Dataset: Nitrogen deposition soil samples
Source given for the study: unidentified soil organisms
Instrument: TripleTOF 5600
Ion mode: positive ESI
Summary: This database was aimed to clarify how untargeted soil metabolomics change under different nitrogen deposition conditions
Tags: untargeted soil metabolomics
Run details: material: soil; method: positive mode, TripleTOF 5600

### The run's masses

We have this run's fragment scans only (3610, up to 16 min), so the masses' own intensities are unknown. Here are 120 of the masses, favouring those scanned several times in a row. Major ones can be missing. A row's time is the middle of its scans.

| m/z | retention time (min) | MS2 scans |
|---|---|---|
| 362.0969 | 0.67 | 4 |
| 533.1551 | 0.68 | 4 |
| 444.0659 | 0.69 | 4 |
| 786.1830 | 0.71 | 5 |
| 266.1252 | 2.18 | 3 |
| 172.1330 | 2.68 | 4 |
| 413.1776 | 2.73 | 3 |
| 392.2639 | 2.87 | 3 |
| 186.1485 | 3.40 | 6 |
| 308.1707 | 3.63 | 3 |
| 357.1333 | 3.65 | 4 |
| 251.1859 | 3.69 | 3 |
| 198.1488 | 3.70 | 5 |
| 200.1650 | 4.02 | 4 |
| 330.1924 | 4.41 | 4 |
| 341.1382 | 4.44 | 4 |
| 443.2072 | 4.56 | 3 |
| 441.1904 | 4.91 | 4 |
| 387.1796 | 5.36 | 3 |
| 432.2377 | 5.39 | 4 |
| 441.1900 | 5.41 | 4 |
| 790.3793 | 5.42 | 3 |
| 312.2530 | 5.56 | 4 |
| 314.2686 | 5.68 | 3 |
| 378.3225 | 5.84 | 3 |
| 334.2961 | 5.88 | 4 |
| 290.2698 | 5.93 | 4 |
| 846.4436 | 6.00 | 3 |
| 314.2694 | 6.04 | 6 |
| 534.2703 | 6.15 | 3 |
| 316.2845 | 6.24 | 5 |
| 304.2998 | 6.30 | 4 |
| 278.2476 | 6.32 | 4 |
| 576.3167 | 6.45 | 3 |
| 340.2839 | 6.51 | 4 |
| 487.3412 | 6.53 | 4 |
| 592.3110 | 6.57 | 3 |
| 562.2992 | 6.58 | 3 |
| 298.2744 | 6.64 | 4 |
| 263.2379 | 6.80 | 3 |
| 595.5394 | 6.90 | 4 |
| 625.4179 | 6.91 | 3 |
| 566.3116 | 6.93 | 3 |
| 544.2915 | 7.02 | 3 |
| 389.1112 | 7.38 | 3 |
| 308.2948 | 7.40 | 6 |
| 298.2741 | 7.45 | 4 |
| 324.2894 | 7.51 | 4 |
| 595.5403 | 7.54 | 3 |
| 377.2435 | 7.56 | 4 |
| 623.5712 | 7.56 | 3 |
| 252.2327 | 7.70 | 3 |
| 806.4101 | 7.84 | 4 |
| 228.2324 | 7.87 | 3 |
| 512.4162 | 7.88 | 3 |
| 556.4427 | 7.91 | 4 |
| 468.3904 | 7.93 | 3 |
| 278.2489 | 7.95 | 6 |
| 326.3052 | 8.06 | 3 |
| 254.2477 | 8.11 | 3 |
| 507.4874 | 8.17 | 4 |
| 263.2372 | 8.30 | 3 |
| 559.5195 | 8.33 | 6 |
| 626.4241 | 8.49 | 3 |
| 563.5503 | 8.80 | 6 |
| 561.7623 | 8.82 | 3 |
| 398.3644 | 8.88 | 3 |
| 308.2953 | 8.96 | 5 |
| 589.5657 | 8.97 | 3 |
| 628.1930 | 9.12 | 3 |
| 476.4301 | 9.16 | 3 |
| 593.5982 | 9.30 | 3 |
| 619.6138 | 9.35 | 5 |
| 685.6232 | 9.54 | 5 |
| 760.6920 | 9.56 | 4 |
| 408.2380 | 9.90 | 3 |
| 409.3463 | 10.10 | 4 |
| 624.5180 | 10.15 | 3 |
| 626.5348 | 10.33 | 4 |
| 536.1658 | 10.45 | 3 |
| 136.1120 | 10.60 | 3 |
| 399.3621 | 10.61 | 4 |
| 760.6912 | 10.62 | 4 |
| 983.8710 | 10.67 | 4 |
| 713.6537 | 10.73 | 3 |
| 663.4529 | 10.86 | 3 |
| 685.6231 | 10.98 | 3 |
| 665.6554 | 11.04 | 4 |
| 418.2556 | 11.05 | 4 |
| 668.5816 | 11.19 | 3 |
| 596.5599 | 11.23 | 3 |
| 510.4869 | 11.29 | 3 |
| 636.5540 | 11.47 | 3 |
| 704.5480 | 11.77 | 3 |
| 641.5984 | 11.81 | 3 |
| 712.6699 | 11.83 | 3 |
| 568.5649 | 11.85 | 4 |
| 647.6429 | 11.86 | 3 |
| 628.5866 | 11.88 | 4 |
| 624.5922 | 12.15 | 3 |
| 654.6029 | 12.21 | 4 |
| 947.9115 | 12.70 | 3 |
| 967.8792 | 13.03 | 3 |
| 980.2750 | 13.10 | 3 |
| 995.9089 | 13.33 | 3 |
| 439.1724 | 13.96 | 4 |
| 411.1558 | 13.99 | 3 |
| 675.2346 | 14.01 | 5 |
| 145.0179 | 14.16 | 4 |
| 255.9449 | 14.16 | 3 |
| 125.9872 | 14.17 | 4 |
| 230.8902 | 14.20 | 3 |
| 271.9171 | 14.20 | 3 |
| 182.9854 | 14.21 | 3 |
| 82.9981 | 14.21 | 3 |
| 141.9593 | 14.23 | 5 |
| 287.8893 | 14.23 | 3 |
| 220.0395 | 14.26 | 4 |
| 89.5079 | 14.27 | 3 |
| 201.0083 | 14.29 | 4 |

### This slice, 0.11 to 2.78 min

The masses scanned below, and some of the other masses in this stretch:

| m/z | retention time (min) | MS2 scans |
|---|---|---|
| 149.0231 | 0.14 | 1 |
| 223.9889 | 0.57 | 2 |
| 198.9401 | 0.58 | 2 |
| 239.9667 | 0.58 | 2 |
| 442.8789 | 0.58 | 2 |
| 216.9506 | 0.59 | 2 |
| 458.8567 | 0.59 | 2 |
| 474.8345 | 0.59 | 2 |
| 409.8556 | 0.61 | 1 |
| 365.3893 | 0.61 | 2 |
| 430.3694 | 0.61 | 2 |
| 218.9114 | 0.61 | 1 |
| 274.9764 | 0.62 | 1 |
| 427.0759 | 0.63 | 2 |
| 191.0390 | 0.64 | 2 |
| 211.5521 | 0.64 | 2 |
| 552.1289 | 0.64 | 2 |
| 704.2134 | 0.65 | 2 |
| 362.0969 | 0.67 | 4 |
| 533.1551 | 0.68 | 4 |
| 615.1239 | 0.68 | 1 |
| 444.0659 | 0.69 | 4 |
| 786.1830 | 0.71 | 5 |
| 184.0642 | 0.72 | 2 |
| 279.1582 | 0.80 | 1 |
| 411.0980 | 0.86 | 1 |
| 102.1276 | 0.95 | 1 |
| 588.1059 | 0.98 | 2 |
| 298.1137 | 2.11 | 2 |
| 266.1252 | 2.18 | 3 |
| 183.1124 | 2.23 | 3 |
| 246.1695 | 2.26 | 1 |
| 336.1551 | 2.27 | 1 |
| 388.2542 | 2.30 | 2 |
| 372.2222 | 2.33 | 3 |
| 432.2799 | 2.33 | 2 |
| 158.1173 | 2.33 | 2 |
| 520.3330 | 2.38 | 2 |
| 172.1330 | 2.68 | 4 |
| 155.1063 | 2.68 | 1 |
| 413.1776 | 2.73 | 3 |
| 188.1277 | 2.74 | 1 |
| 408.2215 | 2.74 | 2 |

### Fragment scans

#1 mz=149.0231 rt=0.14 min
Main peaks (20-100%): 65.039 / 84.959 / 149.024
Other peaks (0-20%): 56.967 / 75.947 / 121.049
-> Best ion formula, uncertain: C8H5O3+. Much of the strong signal is not assigned to this ion.

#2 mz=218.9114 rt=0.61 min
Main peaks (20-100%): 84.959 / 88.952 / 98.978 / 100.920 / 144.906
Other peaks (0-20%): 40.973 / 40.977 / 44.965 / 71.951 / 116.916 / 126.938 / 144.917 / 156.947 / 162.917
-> Likely inorganic or metal-containing ion. Estimated probability 0.80.

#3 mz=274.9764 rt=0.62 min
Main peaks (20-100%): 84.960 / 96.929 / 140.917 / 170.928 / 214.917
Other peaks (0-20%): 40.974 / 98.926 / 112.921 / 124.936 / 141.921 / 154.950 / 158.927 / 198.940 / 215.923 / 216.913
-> Likely inorganic or metal-containing ion. Estimated probability 0.80.

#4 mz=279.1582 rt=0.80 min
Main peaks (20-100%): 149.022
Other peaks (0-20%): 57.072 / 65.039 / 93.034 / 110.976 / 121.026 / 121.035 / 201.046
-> C16H23O4+; most likely C16H22O4 as [M+H]+. No structure assigned. Estimated probability 1.00.
Peaks: m/z 93.034 C6H5O+; m/z 149.022 C8H5O3+
Structure candidates for C16H22O4 [M+H]+, most likely first: 11% Dibutyl phthalate, CCCCOC(=O)c1ccccc1C(=O)OCCCC; 9% 2-O-(3-methylbutyl) 1-O-propyl benzene-1,2-dicarboxylate, CCCOC(=O)c1ccccc1C(=O)OCCC(C)C; 8% Octyl hydrogen phthalate, CCCCCCCCOC(=O)c1ccccc1C(=O)O; 72% other

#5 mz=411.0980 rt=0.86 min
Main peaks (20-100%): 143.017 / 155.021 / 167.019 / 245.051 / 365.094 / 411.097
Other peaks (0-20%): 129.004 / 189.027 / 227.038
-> Losses from the precursor: CH2O2 to 365.094. Ranked ion formulas (unconfirmed): C16H19N4O7S+ 0.27; C19H20N2NaO5S+ 0.14. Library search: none.

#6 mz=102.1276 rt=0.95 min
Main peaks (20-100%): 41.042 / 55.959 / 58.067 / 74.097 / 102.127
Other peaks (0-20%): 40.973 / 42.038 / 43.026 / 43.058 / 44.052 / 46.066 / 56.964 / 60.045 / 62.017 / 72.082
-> Best ion formula, uncertain: C6H16N+. This spectrum alone may not be enough to confirm it. Much of the strong signal is not assigned to this ion.

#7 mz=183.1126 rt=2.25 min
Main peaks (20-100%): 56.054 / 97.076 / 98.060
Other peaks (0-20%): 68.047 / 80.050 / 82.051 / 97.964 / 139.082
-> The ion is C9H15N2O2+. Estimated probability 0.99.
Peaks: m/z 80.050 C5H6N+; m/z 97.076 C5H9N2+; m/z 98.060 C5H8NO+

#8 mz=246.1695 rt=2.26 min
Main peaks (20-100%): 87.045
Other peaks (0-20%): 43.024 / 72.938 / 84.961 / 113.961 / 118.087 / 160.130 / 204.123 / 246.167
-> The ion is C12H24NO4+. Estimated probability 0.98.
Peaks: m/z 87.045 C4H7O2+; m/z 118.087 C5H12NO2+; m/z 204.123 C9H18NO4+

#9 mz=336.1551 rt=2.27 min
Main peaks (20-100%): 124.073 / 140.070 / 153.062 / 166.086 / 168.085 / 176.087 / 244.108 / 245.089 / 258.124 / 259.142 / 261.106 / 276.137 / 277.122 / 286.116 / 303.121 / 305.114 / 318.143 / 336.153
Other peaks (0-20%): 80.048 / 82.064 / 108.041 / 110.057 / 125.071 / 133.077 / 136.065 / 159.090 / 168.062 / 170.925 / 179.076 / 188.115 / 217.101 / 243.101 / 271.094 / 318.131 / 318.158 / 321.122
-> Losses from the precursor: H2O to 318.143, CH5N to 305.114. Ranked ion formulas (unconfirmed): C12H28NNaO6P+ 0.09. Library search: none.

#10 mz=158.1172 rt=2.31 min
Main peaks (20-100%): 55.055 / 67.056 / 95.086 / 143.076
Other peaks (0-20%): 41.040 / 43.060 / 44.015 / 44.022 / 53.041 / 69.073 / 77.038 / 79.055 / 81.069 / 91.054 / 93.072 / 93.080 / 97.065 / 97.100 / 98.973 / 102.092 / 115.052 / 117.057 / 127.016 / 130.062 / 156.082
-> The ion is C8H16NO2+. Estimated probability 1.00.
Peaks: m/z 41.040 C3H5+; m/z 55.055 C4H7+; m/z 77.038 C6H5+; m/z 79.055 C6H7+; m/z 81.069 C6H9+; m/z 91.054 C7H7+; m/z 95.086 C7H11+; m/z 102.092 C5H12NO+

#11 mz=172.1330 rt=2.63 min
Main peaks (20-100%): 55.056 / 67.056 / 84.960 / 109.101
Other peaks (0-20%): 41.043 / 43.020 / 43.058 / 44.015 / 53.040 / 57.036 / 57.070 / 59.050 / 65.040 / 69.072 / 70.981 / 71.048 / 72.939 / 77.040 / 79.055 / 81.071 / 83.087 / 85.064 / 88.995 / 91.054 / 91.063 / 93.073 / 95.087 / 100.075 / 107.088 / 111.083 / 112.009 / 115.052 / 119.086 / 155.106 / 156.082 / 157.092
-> The ion is C9H18NO2+. Estimated probability 1.00.
Peaks: m/z 55.056 C4H7+; m/z 67.056 C5H7+; m/z 77.040 C6H5+; m/z 79.055 C6H7+; m/z 81.071 C6H9+; m/z 83.087 C6H11+; m/z 91.054 C7H7+; m/z 95.087 C7H11+; m/z 109.101 C8H13+; m/z 119.086 C9H11+; m/z 155.106 C9H15O2+

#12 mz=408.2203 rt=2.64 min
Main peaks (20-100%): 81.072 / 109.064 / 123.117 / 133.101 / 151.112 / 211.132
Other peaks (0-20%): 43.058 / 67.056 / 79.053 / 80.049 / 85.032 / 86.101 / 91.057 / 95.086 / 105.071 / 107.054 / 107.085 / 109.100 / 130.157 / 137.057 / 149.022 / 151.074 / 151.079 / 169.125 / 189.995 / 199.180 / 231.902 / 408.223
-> C18H34NO9+; most likely C18H30O9 as [M+NH4]+. No structure assigned. Estimated probability 0.80.
Peaks: m/z 105.071 C8H9+; m/z 107.085 C8H11+; m/z 109.064 C7H9O+; m/z 123.117 C9H15+; m/z 133.101 C10H13+; m/z 151.112 C10H15O+; m/z 211.132 C12H19O3+; m/z 408.223 C18H34NO9+ precursor

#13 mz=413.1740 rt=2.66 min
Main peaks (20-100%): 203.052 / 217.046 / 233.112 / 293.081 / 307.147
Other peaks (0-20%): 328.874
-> Elutes with scan 12, and the two masses fit one molecule, C18H30O9, as [M+NH4]+ there and [M+Na]+ here. From this scan alone: Losses from the precursor: C6H12O6 to 233.112. Ranked ion formulas (unconfirmed): C19H29N2O6S+ 0.10. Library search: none.

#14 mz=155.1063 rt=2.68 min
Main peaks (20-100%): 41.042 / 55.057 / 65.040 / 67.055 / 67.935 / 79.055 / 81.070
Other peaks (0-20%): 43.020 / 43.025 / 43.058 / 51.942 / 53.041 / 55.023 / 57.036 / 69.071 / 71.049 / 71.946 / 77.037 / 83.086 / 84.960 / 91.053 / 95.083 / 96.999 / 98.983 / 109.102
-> C9H15O2+; most likely C9H14O2 as [M+H]+. No structure assigned. Estimated probability 0.96.
Peaks: m/z 65.040 C5H5+; m/z 67.055 C5H7+; m/z 69.071 C5H9+; m/z 71.049 C4H7O+; m/z 79.055 C6H7+; m/z 81.070 C6H9+; m/z 91.053 C7H7+; m/z 109.102 C8H13+

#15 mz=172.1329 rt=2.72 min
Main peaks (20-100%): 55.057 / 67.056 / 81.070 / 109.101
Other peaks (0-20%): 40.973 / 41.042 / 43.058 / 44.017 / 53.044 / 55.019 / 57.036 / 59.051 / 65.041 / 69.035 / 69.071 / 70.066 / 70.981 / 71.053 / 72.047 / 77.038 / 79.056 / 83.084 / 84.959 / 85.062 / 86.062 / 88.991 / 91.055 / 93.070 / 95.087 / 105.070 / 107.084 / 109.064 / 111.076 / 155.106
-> Elutes with scan 14, and the two masses fit one molecule, C9H14O2, as [M+H]+ there and [M+NH4]+ here. The ion is then C9H18NO2+.
Peaks: m/z 67.056 C5H7+; m/z 69.071 C5H9+; m/z 77.038 C6H5+; m/z 79.056 C6H7+; m/z 81.070 C6H9+; m/z 91.055 C7H7+; m/z 93.070 C7H9+; m/z 95.087 C7H11+; m/z 109.101 C8H13+; m/z 155.106 C9H15O2+

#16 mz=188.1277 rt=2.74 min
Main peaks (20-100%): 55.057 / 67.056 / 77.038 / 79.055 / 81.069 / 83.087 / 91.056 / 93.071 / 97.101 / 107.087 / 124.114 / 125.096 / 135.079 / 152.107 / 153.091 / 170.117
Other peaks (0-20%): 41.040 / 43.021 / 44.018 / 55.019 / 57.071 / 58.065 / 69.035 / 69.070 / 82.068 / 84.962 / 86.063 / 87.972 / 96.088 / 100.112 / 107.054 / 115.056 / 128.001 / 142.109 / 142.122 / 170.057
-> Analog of Azelaic acid (O=C(O)CCCCCCCC(=O)O); mass difference -0.9840, +HN -O. That gives C9H17NO3 ([M+H]+). The formula is firmer than the structure.
Peaks: m/z 55.019 C3H3O+; m/z 57.071 C4H9+; m/z 58.065 C3H8N+; m/z 69.070 C5H9+; m/z 79.055 C6H7+; m/z 81.069 C6H9+; m/z 93.071 C7H9+; m/z 97.101 C7H13+; m/z 100.112 C6H14N+; m/z 107.087 C8H11+; m/z 125.096 C8H13O+; m/z 142.122 C8H16NO+; m/z 152.107 C9H14NO+; m/z 153.091 C9H13O2+; m/z 170.117 C9H16NO2+

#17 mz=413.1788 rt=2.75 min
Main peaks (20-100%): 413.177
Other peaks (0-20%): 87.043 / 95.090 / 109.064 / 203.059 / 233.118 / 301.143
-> Elutes with scan 12, and the two masses fit one molecule, C18H30O9, as [M+NH4]+ there and [M+Na]+ here. So this ion is probably C18H30NaO9+.

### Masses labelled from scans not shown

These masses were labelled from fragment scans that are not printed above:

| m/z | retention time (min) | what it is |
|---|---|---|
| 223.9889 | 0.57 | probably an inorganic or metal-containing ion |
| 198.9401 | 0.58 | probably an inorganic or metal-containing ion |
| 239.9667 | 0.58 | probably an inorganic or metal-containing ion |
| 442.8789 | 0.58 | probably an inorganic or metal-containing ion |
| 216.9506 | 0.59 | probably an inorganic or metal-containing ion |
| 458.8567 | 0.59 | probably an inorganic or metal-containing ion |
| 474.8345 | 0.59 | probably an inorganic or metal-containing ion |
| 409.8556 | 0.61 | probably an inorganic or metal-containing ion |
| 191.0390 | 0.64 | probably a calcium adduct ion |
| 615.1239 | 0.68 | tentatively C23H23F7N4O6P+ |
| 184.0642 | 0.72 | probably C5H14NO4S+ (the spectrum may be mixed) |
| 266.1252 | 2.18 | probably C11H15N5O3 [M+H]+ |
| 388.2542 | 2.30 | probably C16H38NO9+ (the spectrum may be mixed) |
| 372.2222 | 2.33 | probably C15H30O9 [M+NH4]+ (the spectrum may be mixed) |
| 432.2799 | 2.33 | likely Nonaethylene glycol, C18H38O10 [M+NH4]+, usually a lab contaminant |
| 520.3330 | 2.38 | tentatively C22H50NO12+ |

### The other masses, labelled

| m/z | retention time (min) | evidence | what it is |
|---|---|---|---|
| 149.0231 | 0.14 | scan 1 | tentatively C8H5O3+ (the spectrum may be mixed) |
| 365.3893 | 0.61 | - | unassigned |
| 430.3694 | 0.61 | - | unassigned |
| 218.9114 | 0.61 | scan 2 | probably an inorganic or metal-containing ion |
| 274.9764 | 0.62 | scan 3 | probably an inorganic or metal-containing ion |
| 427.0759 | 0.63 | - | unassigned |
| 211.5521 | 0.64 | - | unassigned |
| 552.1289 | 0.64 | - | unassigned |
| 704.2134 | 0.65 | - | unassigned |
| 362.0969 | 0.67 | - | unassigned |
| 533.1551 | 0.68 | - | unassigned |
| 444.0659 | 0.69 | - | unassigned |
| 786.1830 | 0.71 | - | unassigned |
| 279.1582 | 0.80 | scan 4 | probably C16H22O4 [M+H]+ |
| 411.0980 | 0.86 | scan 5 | unassigned |
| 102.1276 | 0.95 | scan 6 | tentatively C6H16N+ (the spectrum may be mixed) |
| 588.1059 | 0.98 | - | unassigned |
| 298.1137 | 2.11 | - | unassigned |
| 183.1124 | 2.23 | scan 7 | C9H15N2O2+ |
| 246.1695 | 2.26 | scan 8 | C12H24NO4+ |
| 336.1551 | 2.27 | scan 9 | unassigned |
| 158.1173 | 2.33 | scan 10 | C8H16NO2+ |
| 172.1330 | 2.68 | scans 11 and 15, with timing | probably [M+NH4]+ of the molecule that gives 155.1063 (C9H14O2) |
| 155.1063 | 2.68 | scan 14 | probably C9H14O2 [M+H]+ |
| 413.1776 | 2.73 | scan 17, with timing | probably [M+Na]+ of the molecule that gives 408.2215 (C18H30O9) |
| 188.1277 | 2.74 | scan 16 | probably C9H17NO3 [M+H]+ |
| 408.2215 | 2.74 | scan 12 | probably C18H30O9 [M+NH4]+ |

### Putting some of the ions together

- At 2.68 min, 2 masses probably come from one molecule, C9H14O2: 155.1063 [M+H]+ and 172.1330 [M+NH4]+.
- At 2.74 min, 2 masses probably come from one molecule, C18H30O9: 408.2215 [M+NH4]+ and 413.1776 [M+Na]+.